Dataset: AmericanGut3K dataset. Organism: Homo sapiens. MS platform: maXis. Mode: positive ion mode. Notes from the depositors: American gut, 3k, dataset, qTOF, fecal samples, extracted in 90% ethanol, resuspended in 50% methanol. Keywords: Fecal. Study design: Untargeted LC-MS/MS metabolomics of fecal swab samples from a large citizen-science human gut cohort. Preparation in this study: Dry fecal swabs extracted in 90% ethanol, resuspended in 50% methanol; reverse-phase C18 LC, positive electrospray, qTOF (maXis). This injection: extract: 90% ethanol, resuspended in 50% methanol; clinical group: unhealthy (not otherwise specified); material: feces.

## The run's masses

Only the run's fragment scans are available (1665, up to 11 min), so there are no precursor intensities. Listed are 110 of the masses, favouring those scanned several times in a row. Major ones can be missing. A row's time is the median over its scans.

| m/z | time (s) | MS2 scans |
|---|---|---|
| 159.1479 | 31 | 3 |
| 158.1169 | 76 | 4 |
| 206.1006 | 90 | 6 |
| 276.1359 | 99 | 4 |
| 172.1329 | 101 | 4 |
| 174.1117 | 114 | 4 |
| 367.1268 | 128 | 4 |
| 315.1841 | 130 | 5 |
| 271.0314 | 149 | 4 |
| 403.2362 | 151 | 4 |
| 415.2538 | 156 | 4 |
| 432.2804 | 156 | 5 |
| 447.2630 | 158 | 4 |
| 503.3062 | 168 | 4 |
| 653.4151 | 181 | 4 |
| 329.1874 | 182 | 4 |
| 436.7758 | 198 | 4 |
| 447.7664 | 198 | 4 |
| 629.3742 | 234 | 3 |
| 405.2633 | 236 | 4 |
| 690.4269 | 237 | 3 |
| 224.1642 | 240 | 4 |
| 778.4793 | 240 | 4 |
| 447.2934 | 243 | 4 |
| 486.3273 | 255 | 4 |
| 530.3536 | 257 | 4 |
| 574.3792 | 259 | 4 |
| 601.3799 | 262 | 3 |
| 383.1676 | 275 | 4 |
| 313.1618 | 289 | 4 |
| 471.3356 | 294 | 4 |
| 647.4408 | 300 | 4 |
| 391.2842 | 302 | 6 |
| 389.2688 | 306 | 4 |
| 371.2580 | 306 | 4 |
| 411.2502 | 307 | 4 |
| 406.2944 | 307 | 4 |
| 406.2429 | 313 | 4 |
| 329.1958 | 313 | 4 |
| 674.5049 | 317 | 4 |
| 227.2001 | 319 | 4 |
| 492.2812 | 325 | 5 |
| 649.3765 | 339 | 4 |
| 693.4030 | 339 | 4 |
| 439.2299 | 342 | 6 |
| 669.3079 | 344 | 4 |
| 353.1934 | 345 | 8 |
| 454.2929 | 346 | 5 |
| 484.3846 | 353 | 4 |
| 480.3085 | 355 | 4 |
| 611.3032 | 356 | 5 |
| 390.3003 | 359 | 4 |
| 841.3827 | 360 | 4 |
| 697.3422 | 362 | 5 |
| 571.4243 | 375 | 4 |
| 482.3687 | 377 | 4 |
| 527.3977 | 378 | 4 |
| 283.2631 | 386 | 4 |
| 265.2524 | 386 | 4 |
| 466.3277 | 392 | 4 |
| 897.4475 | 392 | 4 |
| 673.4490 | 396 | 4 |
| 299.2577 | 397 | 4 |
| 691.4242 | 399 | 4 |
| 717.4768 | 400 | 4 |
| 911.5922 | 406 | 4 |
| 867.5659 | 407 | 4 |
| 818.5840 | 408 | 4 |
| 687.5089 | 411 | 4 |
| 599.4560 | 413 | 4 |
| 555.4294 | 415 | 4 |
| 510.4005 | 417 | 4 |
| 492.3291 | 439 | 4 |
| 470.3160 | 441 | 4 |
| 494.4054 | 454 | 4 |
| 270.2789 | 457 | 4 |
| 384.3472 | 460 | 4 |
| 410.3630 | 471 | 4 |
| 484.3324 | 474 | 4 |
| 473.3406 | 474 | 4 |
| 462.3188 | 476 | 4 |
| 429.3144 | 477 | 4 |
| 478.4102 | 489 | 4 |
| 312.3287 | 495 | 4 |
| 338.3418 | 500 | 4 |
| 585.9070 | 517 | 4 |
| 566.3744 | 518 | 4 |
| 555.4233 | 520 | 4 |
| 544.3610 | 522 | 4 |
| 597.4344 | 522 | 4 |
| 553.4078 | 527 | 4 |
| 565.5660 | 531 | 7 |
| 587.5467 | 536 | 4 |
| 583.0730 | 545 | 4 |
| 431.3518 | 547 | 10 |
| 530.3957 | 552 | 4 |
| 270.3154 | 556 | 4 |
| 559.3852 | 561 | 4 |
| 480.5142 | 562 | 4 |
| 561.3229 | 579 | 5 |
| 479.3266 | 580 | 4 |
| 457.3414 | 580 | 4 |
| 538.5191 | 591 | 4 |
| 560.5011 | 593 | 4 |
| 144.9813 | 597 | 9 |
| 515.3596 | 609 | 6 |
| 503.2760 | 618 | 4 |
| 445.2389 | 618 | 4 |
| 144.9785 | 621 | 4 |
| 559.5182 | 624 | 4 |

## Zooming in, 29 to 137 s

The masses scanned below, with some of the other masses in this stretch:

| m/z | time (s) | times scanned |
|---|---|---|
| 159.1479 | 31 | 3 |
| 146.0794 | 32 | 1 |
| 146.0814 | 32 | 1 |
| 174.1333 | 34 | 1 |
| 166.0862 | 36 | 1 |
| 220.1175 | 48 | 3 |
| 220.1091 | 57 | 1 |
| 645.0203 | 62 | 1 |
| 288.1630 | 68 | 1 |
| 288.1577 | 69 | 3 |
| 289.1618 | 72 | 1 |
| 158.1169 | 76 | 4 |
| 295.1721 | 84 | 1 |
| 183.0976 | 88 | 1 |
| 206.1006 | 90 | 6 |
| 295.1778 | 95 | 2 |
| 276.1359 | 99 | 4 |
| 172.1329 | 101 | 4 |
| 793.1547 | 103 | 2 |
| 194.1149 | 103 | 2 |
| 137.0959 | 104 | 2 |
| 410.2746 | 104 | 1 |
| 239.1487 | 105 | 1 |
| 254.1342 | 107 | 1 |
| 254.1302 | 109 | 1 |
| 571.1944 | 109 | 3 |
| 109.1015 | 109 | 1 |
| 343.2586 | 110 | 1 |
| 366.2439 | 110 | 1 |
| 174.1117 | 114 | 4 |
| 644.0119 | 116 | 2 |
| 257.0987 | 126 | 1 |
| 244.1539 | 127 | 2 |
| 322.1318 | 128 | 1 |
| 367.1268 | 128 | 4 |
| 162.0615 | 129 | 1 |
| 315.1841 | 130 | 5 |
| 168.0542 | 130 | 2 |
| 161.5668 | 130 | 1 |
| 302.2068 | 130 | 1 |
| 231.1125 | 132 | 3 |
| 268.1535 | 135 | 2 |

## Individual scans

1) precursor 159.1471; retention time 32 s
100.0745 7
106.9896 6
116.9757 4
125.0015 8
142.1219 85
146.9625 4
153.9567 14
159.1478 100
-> Ion C8H19N2O+, likely [M+H]+ of C8H18N2O; structure open.
Fragment ions:
  100.0745: C5H10NO+
  142.1219: C8H16NO+
  159.1478: precursor

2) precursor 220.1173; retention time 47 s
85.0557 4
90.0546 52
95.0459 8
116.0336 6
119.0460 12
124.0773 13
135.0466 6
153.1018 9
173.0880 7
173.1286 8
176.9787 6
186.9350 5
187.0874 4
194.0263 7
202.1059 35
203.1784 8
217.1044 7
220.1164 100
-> Ion C9H18NO5+, likely [M+H]+ of C9H17NO5; structure open.
Chance of each structure for C9H17NO5 [M+H]+:
  pantothenic acid, CC(C)(CO)C(O)C(=O)NCCC(=O)O 0.39
  not listed 0.61
Fragment ions:
  90.0546: C3H8NO2+
  116.0336: C4H6NO3+
  202.1059: C9H16NO4+
  220.1164: precursor

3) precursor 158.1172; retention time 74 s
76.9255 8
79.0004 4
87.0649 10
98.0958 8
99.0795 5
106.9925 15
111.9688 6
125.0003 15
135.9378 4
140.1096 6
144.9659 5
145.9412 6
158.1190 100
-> Neutral losses: C2H4O2 to 98.0958. Low-mass fragments fit 98.0958 C6H12N+.

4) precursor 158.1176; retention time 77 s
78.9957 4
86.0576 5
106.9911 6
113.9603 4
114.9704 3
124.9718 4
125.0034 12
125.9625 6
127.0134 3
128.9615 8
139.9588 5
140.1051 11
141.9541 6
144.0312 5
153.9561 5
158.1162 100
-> Ion formula probably C8H16NO2+.

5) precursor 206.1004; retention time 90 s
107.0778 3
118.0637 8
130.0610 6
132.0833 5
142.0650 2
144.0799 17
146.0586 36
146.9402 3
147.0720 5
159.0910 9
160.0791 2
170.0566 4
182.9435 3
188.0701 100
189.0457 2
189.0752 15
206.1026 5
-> Low-mass fragments fit 144.0799 C10H10N+.

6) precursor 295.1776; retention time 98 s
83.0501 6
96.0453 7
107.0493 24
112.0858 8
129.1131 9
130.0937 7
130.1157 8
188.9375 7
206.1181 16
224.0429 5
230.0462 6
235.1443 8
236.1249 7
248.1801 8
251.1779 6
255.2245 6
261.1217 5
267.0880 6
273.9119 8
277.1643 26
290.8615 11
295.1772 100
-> Low-mass fragments fit 107.0493 C7H7O+. Ranked ion formulas (unconfirmed): C14H23N4O3+ 0.27.

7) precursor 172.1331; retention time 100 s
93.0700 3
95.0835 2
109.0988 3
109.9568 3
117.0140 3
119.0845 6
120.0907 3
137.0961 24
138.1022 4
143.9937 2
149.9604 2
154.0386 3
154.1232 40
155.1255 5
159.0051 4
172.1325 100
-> [M+H]+ of C9H17NO2, probably gabapentin, NCC1(CC(=O)O)CCCCC1. A better scan would help confirm this.
Chance of each structure for C9H17NO2 [M+H]+:
  gabapentin, NCC1(CC(=O)O)CCCCC1 0.81
  not listed 0.19
Fragment ions:
  93.0700: C7H9+
  119.0845: C9H11+
  137.0961: C9H13O+
  154.1232: C9H16NO+
  172.1325: precursor

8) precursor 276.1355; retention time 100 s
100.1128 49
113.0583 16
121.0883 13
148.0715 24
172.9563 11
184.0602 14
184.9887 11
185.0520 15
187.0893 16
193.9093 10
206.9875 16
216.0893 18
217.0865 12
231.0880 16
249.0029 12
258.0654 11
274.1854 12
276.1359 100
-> Low-mass fragments fit 100.1128 C6H14N+. Ranked ion formulas (unconfirmed): C14H18N3O3+ 0.10.

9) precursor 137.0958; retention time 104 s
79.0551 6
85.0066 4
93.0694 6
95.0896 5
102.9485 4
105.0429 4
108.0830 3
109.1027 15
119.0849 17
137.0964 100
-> The ion is C9H13O+. A better scan would help confirm this.

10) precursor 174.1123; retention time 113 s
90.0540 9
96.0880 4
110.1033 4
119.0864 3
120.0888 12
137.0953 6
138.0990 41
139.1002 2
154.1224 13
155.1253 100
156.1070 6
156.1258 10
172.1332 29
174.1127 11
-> Ion formula probably C8H16NO3+. A better scan would help confirm this.

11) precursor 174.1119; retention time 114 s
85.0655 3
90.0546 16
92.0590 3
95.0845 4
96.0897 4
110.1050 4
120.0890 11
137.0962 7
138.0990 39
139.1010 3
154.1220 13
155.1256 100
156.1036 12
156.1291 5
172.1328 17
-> Ion formula probably C8H16NO3+. A better scan would help confirm this.

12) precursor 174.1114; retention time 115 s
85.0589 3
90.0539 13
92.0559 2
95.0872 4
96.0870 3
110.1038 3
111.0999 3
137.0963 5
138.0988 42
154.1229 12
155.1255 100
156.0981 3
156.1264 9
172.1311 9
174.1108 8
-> Ion formula probably C8H16NO3+. A better scan would help confirm this.

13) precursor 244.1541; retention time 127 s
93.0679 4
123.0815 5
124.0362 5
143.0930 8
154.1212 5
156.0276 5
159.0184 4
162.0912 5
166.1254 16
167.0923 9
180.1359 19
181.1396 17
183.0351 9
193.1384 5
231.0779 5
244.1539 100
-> Ion formula probably C12H22NO4+. A better scan would help confirm this.

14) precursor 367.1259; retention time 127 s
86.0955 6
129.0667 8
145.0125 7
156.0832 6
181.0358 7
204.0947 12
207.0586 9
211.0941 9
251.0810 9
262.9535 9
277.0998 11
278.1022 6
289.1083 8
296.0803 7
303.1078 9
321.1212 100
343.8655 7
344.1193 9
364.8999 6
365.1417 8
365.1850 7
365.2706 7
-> Neutral losses: CH2O2 to 321.1212. Low-mass fragments fit 86.0955 C5H12N+.

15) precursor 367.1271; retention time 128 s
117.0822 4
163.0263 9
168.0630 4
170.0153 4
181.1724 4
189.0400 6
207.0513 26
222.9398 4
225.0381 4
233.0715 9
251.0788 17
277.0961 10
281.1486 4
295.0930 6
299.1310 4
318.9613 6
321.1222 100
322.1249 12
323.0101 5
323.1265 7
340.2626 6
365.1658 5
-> Ion C20H19N2O5+, likely [M+H]+ of C20H18N2O5; structure open. A better scan would help confirm this.
Fragment ions:
  207.0513: C10H9NO4+•
  233.0715: C15H9N2O+
  251.0788: C12H13NO5+•
  277.0961: C17H13N2O2+
  321.1222: C19H17N2O3+

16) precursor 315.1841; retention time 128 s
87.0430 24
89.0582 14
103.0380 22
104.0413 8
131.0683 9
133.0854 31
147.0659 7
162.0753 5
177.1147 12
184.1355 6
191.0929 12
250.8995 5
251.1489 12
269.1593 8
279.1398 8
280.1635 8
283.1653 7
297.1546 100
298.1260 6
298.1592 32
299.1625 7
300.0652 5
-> Probably not a sample metabolite as such: magnesium adduct ion, MgC15H31O3S+.

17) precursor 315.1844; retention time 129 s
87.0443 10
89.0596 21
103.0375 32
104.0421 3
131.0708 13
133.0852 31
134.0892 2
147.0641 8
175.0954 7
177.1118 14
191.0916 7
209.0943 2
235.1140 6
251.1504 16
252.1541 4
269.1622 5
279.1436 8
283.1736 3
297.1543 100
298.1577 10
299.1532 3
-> Probably not a sample metabolite as such: magnesium adduct ion, MgC15H31O3S+.

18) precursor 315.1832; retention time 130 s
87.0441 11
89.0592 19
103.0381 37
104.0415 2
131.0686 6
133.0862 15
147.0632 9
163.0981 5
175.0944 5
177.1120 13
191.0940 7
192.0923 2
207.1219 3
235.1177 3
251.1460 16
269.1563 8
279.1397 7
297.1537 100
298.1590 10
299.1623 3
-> Probably not a sample metabolite as such: magnesium adduct ion, MgC15H31O3S+.

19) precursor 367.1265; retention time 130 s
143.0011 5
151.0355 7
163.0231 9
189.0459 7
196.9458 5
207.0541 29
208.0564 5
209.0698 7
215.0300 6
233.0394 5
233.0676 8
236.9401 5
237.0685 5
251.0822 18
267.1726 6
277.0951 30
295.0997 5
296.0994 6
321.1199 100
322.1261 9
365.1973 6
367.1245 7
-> Ion formula probably C20H19N2O5+. A better scan would help confirm this.

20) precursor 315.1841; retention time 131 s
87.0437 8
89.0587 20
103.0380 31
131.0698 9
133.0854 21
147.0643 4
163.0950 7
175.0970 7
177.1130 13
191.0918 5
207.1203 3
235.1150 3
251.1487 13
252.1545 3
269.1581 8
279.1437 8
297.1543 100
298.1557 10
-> Probably not a sample metabolite as such: magnesium adduct ion, MgC15H31O3S+.

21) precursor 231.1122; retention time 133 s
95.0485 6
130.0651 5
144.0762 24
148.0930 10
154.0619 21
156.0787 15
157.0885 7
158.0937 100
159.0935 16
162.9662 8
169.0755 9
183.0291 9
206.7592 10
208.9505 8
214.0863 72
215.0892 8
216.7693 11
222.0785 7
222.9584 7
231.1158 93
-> Neutral losses: NH3 to 214.0863. Low-mass fragments fit 130.0651 C9H8N+.

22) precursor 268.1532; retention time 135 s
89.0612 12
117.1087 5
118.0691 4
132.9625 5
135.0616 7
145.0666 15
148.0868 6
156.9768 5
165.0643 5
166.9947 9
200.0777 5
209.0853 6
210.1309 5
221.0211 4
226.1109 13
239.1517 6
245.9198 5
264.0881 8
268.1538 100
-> Ion formula probably C14H22NO4+. A better scan would help confirm this.

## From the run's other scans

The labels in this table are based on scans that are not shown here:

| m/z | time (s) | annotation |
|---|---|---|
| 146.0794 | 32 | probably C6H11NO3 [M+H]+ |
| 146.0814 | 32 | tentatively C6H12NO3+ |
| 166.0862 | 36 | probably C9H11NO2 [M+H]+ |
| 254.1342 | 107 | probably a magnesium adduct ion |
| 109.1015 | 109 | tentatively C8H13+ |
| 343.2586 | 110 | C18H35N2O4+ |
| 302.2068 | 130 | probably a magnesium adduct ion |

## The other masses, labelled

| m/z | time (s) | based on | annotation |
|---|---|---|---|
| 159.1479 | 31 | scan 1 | probably C8H18N2O [M+H]+ |
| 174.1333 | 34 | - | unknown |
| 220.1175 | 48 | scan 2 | probably C9H17NO5 [M+H]+ |
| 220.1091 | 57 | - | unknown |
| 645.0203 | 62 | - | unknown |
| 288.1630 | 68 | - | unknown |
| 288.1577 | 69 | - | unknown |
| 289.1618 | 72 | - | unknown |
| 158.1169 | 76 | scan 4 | tentatively C8H16NO2+ |
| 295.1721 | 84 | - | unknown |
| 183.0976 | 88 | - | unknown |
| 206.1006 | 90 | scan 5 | unknown |
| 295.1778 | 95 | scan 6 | unknown |
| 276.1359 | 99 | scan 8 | unknown |
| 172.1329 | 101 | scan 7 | likely gabapentin, C9H17NO2 [M+H]+ |
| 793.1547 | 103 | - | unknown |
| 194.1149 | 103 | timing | probably [M+Na]+ of the molecule that gives 172.1329 (likely gabapentin) |
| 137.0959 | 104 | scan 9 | probably C9H13O+ |
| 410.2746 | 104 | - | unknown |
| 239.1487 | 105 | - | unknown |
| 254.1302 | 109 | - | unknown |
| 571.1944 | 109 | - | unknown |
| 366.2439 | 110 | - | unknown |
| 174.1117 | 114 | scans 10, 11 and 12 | tentatively C8H16NO3+ |
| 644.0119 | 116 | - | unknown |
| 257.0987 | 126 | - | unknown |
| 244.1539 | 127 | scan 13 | tentatively C12H22NO4+ |
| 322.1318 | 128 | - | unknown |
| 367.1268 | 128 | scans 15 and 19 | probably C20H18N2O5 [M+H]+ |
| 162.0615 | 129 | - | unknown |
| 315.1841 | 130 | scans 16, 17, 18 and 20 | probably a magnesium adduct ion |
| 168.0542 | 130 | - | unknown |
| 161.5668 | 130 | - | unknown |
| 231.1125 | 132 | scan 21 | unknown |
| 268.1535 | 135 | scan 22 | tentatively C14H22NO4+ |

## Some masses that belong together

- At 101 s, 2 masses probably come from one molecule, likely gabapentin (C9H17NO2): 172.1329 [M+H]+ and 194.1149 [M+Na]+.